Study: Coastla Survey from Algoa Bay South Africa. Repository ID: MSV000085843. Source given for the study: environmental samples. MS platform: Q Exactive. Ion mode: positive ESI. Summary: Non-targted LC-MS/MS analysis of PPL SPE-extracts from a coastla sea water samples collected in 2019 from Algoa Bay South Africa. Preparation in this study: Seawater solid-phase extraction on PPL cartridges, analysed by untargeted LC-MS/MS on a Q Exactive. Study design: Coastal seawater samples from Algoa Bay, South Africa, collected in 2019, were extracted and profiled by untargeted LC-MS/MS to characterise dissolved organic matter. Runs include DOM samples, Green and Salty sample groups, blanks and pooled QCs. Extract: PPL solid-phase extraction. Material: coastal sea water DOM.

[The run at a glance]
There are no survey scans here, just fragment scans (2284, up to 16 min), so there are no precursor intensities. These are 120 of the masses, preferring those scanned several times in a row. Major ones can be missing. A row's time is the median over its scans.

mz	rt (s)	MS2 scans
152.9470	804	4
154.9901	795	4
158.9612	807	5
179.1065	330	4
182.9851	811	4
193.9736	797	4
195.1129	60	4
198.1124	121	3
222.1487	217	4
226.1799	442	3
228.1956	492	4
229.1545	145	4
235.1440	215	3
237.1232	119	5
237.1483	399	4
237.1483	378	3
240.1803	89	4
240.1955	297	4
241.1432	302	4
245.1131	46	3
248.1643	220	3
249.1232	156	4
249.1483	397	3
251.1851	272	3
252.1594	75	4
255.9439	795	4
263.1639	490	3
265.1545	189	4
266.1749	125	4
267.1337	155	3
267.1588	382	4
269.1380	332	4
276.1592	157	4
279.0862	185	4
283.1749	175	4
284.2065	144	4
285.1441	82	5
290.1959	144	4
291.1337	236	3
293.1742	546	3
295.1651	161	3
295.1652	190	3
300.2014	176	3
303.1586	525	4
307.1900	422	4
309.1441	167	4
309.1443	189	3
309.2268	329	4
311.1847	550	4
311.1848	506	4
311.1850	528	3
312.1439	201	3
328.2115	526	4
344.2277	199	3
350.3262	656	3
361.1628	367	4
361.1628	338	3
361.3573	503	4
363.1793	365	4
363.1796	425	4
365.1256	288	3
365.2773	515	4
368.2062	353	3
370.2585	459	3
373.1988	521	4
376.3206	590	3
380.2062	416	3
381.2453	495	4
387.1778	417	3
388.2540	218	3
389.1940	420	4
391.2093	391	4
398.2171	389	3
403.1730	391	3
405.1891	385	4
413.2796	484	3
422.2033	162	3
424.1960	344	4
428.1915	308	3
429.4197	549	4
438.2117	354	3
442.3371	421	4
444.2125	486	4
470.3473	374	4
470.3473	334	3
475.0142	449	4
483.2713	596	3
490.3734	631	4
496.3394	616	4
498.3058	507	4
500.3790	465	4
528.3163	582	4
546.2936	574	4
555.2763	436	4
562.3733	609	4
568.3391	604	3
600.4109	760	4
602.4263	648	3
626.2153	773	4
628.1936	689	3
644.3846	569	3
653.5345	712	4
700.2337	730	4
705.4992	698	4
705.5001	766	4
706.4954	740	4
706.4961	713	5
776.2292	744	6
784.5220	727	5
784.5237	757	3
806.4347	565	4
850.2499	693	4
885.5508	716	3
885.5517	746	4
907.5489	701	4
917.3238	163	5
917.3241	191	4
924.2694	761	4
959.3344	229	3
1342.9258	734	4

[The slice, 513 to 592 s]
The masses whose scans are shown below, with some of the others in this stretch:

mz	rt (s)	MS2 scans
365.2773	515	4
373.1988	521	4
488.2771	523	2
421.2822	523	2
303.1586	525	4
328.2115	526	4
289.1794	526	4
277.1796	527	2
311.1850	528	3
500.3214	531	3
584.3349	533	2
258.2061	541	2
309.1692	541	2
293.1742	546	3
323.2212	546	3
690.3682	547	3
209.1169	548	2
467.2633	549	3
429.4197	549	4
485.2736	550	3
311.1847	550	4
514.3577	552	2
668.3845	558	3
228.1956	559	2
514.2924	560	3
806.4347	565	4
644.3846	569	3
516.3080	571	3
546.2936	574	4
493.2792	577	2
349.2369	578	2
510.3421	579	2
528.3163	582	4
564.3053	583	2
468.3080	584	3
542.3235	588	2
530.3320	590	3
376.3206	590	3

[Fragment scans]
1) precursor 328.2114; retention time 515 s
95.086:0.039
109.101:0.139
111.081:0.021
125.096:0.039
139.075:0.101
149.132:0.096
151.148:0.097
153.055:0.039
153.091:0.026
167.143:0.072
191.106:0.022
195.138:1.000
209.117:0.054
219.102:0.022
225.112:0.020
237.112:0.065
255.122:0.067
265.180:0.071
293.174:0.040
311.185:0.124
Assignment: The ion is C17H30NO5+. (p = 0.98).
Peaks: 109.101 = C8H13+; 139.075 = C8H11O2+ (loss of C9H19NO3); 149.132 = C11H17+ (loss of C6H13NO5); 151.148 = C11H19+ (loss of C6H11NO5); 167.143 = C11H19O+ (loss of C6H11NO4); 195.138 = C12H19O2+ (loss of C5H11NO3); 209.117 = C12H17O3+ (loss of C5H13NO2); 255.122 = C13H19O5+ (loss of C4H11N); 265.180 = C16H25O3+ (loss of CH5NO2)

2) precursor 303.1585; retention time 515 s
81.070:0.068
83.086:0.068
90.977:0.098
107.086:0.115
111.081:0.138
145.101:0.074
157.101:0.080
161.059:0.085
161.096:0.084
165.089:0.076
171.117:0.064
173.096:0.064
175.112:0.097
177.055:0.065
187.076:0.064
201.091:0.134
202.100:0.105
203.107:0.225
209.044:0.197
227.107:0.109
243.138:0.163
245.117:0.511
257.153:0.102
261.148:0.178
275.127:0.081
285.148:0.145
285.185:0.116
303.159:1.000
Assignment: The ion is C18H23O4+. (p = 1.00).
Peaks: 81.070 = C6H9+; 83.086 = C6H11+; 107.086 = C8H11+ (loss of C10H12O4); 111.081 = C7H11O+ (loss of C11H12O3); 145.101 = C11H13+ (loss of C7H10O4); 157.101 = C12H13+ (loss of C6H10O4); 161.059 = C10H9O2+ (loss of C8H14O2); 161.096 = C11H13O+ (loss of C7H10O3); 171.117 = C13H15+ (loss of C5H8O4); 173.096 = C12H13O+ (loss of C6H10O3); 175.112 = C12H15O+ (loss of C6H8O3); 177.055 = C10H9O3+ (loss of C8H14O); 187.076 = C12H11O2+ (loss of C6H12O2); 201.091 = C13H13O2+ (loss of C5H10O2); 202.100 = C13H14O2+•; 203.107 = C13H15O2+ (loss of C5H8O2); 227.107 = C15H15O2+ (loss of C3H8O2); 243.138 = C16H19O2+ (loss of C2H4O2); 245.117 = C15H17O3+ (loss of C3H6O); 285.148 = C18H21O3+ (loss of H2O); 303.159 = C18H23O4+ (precursor)

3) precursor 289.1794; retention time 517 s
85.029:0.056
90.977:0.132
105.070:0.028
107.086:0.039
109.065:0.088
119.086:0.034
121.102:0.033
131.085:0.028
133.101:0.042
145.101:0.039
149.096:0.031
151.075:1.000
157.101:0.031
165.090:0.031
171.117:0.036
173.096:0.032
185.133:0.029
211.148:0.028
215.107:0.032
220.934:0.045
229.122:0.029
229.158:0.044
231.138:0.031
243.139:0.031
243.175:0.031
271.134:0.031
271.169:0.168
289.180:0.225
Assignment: The ion is C18H25O3+. (p = 1.00).
Peaks: 85.029 = C4H5O2+; 109.065 = C7H9O+ (loss of C11H16O2); 133.101 = C10H13+ (loss of C8H12O3); 151.075 = C9H11O2+ (loss of C9H14O); 229.158 = C16H21O+ (loss of C2H4O2); 271.169 = C18H23O2+ (loss of H2O); 289.180 = C18H25O3+ (precursor)

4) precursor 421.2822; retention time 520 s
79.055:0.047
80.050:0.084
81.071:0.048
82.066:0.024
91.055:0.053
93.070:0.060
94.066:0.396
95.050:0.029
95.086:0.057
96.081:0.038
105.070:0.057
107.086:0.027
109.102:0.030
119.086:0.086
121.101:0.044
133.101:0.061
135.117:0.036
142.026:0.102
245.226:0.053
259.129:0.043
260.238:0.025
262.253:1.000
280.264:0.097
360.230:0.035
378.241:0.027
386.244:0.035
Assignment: C20H42N2O5P+; most likely C20H41N2O5P as [M+H]+. No structure assigned. (p = 0.97). Likely class: Organic phosphoric acids and derivatives.
Peaks: 79.055 = C6H7+; 80.050 = C5H6N+; 81.071 = C6H9+; 91.055 = C7H7+; 93.070 = C7H9+; 94.066 = C6H8N+; 95.086 = C7H11+; 105.070 = C8H9+; 119.086 = C9H11+; 121.101 = C9H13+; 133.101 = C10H13+; 142.026 = C2H9NO4P+; 262.253 = C18H32N+; 280.264 = C18H34NO+ (loss of C2H8NO4P)
Structure candidates for C20H41N2O5P [M+H]+, most likely first: CCCCCCCCCC=CCCC=CC(O)C(N)COP(=O)(O)OCCN (in silico) (16%); something else (84%)

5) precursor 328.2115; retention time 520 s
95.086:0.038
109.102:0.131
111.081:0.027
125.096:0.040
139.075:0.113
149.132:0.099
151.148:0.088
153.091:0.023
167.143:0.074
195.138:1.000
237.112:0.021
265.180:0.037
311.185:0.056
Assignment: The ion is C17H30NO5+. (p = 0.98).
Peaks: 109.102 = C8H13+; 139.075 = C8H11O2+ (loss of C9H19NO3); 149.132 = C11H17+ (loss of C6H13NO5); 151.148 = C11H19+ (loss of C6H11NO5); 167.143 = C11H19O+ (loss of C6H11NO4); 195.138 = C12H19O2+ (loss of C5H11NO3); 311.185 = C17H27O5+ (loss of NH3)

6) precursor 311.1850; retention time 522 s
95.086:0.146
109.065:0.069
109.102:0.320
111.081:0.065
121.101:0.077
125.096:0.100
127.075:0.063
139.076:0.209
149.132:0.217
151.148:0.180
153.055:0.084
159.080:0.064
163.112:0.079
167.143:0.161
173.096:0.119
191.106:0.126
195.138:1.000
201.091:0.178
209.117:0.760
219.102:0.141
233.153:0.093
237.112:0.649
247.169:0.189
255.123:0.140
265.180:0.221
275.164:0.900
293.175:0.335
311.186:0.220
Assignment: The ion is C17H27O5+. (p = 0.98).
Peaks: 95.086 = C7H11+; 109.065 = C7H9O+; 109.102 = C8H13+; 111.081 = C7H11O+; 121.101 = C9H13+ (loss of C8H14O5); 125.096 = C8H13O+ (loss of C9H14O4); 127.075 = C7H11O2+ (loss of C10H16O3); 139.076 = C8H11O2+ (loss of C9H16O3); 149.132 = C11H17+ (loss of C6H10O5); 151.148 = C11H19+ (loss of C6H8O5); 153.055 = C8H9O3+ (loss of C9H18O2); 159.080 = C11H11O+; 163.112 = C11H15O+ (loss of C6H12O4); 167.143 = C11H19O+ (loss of C6H8O4); 191.106 = C12H15O2+ (loss of C5H12O3); 195.138 = C12H19O2+ (loss of C5H8O3); 209.117 = C12H17O3+ (loss of C5H10O2); 237.112 = C13H17O4+ (loss of C4H10O); 247.169 = C16H23O2+ (loss of CH2O2 + H2O); 255.123 = C13H19O5+ (loss of C4H8); 265.180 = C16H25O3+ (loss of CH2O2); 275.164 = C17H23O3+ (loss of 2 H2O); 293.175 = C17H25O4+ (loss of H2O); 311.186 = C17H27O5+ (precursor)

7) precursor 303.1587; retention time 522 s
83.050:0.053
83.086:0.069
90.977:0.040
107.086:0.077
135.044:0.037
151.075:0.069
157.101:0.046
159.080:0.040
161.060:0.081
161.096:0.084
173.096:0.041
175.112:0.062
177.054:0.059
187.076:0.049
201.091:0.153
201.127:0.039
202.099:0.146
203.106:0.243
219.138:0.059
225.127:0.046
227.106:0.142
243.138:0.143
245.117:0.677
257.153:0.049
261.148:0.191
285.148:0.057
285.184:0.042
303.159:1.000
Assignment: The ion is C18H23O4+. (p = 1.00).
Peaks: 83.050 = C5H7O+; 83.086 = C6H11+; 107.086 = C8H11+ (loss of C10H12O4); 135.044 = C8H7O2+ (loss of C10H16O2); 151.075 = C9H11O2+ (loss of C9H12O2); 157.101 = C12H13+ (loss of C6H10O4); 159.080 = C11H11O+ (loss of C7H12O3); 161.060 = C10H9O2+ (loss of C8H14O2); 161.096 = C11H13O+ (loss of C7H10O3); 173.096 = C12H13O+ (loss of C6H10O3); 175.112 = C12H15O+ (loss of C6H8O3); 177.054 = C10H9O3+ (loss of C8H14O); 187.076 = C12H11O2+ (loss of C6H12O2); 201.091 = C13H13O2+ (loss of C5H10O2); 201.127 = C14H17O+ (loss of C4H6O3); 202.099 = C13H14O2+•; 203.106 = C13H15O2+ (loss of C5H8O2); 219.138 = C14H19O2+ (loss of C4H4O2); 225.127 = C16H17O+ (loss of C2H6O3); 227.106 = C15H15O2+ (loss of C3H8O2); 243.138 = C16H19O2+ (loss of C2H4O2); 245.117 = C15H17O3+ (loss of C3H6O); 257.153 = C17H21O2+ (loss of CH2O2); 261.148 = C16H21O3+ (loss of C2H2O); 285.148 = C18H21O3+ (loss of H2O); 303.159 = C18H23O4+ (precursor)

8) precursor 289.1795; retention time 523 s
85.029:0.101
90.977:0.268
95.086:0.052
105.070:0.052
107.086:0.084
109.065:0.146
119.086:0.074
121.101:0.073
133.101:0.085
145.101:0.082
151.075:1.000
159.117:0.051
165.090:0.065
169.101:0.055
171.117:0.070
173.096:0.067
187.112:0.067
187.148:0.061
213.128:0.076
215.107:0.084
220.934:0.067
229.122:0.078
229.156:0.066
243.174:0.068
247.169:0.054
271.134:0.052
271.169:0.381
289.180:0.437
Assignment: The ion is C18H25O3+. (p = 1.00).
Peaks: 85.029 = C4H5O2+; 95.086 = C7H11+ (loss of C11H14O3); 105.070 = C8H9+ (loss of C10H16O3); 107.086 = C8H11+ (loss of C10H14O3); 109.065 = C7H9O+ (loss of C11H16O2); 119.086 = C9H11+ (loss of C9H14O3); 121.101 = C9H13+ (loss of C9H12O3); 133.101 = C10H13+ (loss of C8H12O3); 145.101 = C11H13+ (loss of C7H12O3); 151.075 = C9H11O2+ (loss of C9H14O); 159.117 = C12H15+ (loss of C6H10O3); 165.090 = C10H13O2+ (loss of C8H12O); 169.101 = C13H13+ (loss of C5H12O3); 171.117 = C13H15+ (loss of C5H10O3); 173.096 = C12H13O+ (loss of C6H12O2); 187.112 = C13H15O+ (loss of C5H10O2); 187.148 = C14H19+ (loss of C4H6O3); 213.128 = C15H17O+ (loss of C3H8O2); 215.107 = C14H15O2+ (loss of C4H10O); 229.122 = C15H17O2+ (loss of C3H8O); 243.174 = C17H23O+ (loss of CH2O2); 247.169 = C16H23O2+ (loss of C2H2O); 271.169 = C18H23O2+ (loss of H2O); 289.180 = C18H25O3+ (precursor)

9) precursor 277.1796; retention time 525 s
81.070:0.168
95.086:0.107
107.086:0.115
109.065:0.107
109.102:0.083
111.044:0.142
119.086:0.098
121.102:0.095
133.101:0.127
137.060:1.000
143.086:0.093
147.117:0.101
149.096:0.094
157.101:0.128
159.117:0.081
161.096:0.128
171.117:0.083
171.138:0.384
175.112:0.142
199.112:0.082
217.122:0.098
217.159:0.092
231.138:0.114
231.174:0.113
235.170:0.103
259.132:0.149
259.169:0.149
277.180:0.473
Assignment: The ion is C17H25O3+. (p = 0.99).
Peaks: 81.070 = C6H9+ (loss of C11H16O3); 95.086 = C7H11+ (loss of C10H14O3); 107.086 = C8H11+ (loss of C9H14O3); 109.065 = C7H9O+ (loss of C10H16O2); 109.102 = C8H13+ (loss of C9H12O3); 111.044 = C6H7O2+ (loss of C11H18O); 119.086 = C9H11+ (loss of C8H14O3); 121.102 = C9H13+ (loss of C8H12O3); 133.101 = C10H13+ (loss of C7H12O3); 137.060 = C8H9O2+ (loss of C9H16O); 143.086 = C11H11+ (loss of C6H14O3); 147.117 = C11H15+ (loss of C6H10O3); 149.096 = C10H13O+ (loss of C7H12O2); 157.101 = C12H13+ (loss of C5H12O3); 159.117 = C12H15+ (loss of C5H10O3); 161.096 = C11H13O+ (loss of C6H12O2); 171.117 = C13H15+ (loss of C4H10O3); 171.138 = C10H19O2+ (loss of C7H6O); 175.112 = C12H15O+ (loss of C5H10O2); 199.112 = C14H15O+; 217.122 = C14H17O2+ (loss of C3H8O); 217.159 = C15H21O+ (loss of C2H4O2); 231.138 = C15H19O2+ (loss of C2H6O); 231.174 = C16H23O+ (loss of CH2O2); 235.170 = C15H23O2+ (loss of C2H2O); 277.180 = C17H25O3+ (precursor)

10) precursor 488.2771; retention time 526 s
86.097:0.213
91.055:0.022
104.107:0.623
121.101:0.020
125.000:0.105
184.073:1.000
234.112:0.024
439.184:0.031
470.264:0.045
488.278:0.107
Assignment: LPC 16:4, C24H42NO7P, [M+H]+; lysophosphatidylcholine by its class-specific fragments.
Peaks: 86.097 = C5H12N+; 104.107 = C5H14NO+; 125.000 = C2H6O4P+; 184.073 = C5H15NO4P+; 488.278 = C24H43NO7P+ (precursor)

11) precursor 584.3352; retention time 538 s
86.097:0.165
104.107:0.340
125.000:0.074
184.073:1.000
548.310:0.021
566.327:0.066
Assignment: A weak lead: LPC 22:6;O, C30H50NO8P, [M+H]+. (p = 0.58).
Peaks: 86.097 = C5H12N+; 104.107 = C5H14NO+; 125.000 = C2H6O4P+; 184.073 = C5H15NO4P+; 566.327 = C30H49NO7P+ (loss of H2O)

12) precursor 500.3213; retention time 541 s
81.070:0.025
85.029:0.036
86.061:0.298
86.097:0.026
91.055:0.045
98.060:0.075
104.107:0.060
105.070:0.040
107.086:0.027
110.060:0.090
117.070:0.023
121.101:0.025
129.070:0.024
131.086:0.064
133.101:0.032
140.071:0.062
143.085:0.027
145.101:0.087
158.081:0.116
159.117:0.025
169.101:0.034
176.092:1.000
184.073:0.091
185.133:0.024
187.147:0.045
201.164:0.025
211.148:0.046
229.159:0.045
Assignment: Tentative formulas, best first: C26H46NO8+, score 0.86. Assuming C26H46NO8+: fragments: 229.159 C16H21O+, 211.148 C16H19+, 176.092 C7H14NO4+, 158.081 C7H12NO3+, 145.101 C11H13+, 140.071 C7H10NO2+, 131.086 C10H11+, 110.060 C6H8NO+, 105.070 C8H9+, 104.107 C5H14NO+, 98.060 C5H8NO+, 91.055 C7H7+, 86.061 C4H8NO+. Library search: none.

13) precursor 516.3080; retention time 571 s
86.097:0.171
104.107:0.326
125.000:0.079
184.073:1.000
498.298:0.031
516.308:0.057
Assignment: lysophosphatidylcholine; LPC 18:4; C26H46NO7P; [M+H]+.
Peaks: 86.097 = C5H12N+; 104.107 = C5H14NO+; 125.000 = C2H6O4P+; 184.073 = C5H15NO4P+; 516.308 = C26H47NO7P+ (precursor)

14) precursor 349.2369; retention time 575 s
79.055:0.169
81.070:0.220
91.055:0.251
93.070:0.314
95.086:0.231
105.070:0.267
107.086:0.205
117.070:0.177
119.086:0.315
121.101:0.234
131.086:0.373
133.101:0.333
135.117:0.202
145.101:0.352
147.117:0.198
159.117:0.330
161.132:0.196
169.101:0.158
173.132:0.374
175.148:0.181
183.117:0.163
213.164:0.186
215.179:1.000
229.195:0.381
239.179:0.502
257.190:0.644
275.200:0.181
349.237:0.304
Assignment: The ion is C21H33O4+. (p = 1.00).
Peaks: 79.055 = C6H7+; 81.070 = C6H9+; 91.055 = C7H7+; 93.070 = C7H9+; 95.086 = C7H11+; 105.070 = C8H9+; 107.086 = C8H11+; 117.070 = C9H9+; 119.086 = C9H11+; 121.101 = C9H13+; 131.086 = C10H11+; 133.101 = C10H13+; 135.117 = C10H15+; 145.101 = C11H13+; 147.117 = C11H15+; 159.117 = C12H15+ (loss of C9H18O4); 161.132 = C12H17+ (loss of C9H16O4); 169.101 = C13H13+; 173.132 = C13H17+ (loss of C8H16O4); 175.148 = C13H19+ (loss of C8H14O4); 183.117 = C14H15+; 213.164 = C16H21+ (loss of C5H12O4); 215.179 = C16H23+ (loss of C5H10O4); 229.195 = C17H25+ (loss of C4H8O4); 239.179 = C18H23+; 257.190 = C18H25O+ (loss of C3H8O3); 275.200 = C18H27O2+ (loss of C3H6O2); 349.237 = C21H33O4+ (precursor)

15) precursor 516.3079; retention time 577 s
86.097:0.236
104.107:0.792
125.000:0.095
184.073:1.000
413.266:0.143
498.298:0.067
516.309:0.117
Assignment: LPC 18:4, C26H46NO7P, [M+H]+; lysophosphatidylcholine by its class-specific fragments.
Peaks: 86.097 = C5H12N+; 104.107 = C5H14NO+; 125.000 = C2H6O4P+; 184.073 = C5H15NO4P+; 413.266 = C19H42O7P+ (loss of C7H5N); 498.298 = C26H45NO6P+ (loss of H2O); 516.309 = C26H47NO7P+ (precursor)

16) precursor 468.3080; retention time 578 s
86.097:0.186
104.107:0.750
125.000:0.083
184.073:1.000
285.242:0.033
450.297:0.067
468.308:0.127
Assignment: Lipid: LPC 14:0 (C22H46NO7P, [M+H]+).
Peaks: 86.097 = C5H12N+; 104.107 = C5H14NO+; 125.000 = C2H6O4P+; 184.073 = C5H15NO4P+; 468.308 = C22H47NO7P+ (precursor)

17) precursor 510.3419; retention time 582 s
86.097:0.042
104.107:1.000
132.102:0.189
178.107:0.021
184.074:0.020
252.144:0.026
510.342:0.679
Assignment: The ion is C28H48NO7+. (p = 0.91).
Peaks: 86.097 = C5H12N+; 104.107 = C5H14NO+; 132.102 = C6H14NO2+; 510.342 = C28H48NO7+ (precursor)

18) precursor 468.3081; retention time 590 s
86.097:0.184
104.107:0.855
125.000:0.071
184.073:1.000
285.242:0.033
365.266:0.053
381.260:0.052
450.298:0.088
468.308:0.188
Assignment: Level 3: LPC 14:0 | C22H46NO7P | [M+H]+.
Peaks: 86.097 = C5H12N+; 104.107 = C5H14NO+; 125.000 = C2H6O4P+; 184.073 = C5H15NO4P+; 450.298 = C22H45NO6P+ (loss of H2O); 468.308 = C22H47NO7P+ (precursor)

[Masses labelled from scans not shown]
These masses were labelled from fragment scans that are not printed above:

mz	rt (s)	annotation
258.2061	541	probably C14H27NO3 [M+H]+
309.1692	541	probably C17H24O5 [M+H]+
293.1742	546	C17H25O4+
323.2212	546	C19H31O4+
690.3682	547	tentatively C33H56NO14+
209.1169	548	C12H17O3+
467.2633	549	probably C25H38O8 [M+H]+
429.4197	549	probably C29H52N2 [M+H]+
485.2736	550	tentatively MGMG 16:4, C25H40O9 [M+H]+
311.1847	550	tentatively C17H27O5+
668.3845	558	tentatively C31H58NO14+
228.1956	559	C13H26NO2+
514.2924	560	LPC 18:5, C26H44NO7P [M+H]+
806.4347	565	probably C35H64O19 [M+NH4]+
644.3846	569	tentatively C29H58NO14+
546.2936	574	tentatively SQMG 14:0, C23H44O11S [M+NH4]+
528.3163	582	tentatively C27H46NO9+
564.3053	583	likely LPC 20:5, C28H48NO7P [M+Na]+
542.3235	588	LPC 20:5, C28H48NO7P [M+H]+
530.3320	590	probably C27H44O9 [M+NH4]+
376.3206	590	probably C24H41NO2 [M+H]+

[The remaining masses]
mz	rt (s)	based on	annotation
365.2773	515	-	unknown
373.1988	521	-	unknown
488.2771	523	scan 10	LPC 16:4, C24H42NO7P [M+H]+
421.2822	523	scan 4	probably C20H41N2O5P [M+H]+
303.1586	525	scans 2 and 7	C18H23O4+
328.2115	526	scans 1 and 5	C17H30NO5+
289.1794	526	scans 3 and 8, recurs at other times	C18H25O3+ (perhaps background, or a peak's tail)
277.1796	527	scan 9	C17H25O3+
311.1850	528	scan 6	C17H27O5+
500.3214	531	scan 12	unknown
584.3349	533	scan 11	tentatively LPC 22:6;O, C30H50NO8P [M+H]+
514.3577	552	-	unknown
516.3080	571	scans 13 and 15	LPC 18:4, C26H46NO7P [M+H]+
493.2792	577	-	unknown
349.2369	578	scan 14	C21H33O4+
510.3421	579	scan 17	C28H48NO7+
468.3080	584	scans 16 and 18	LPC 14:0, C22H46NO7P [M+H]+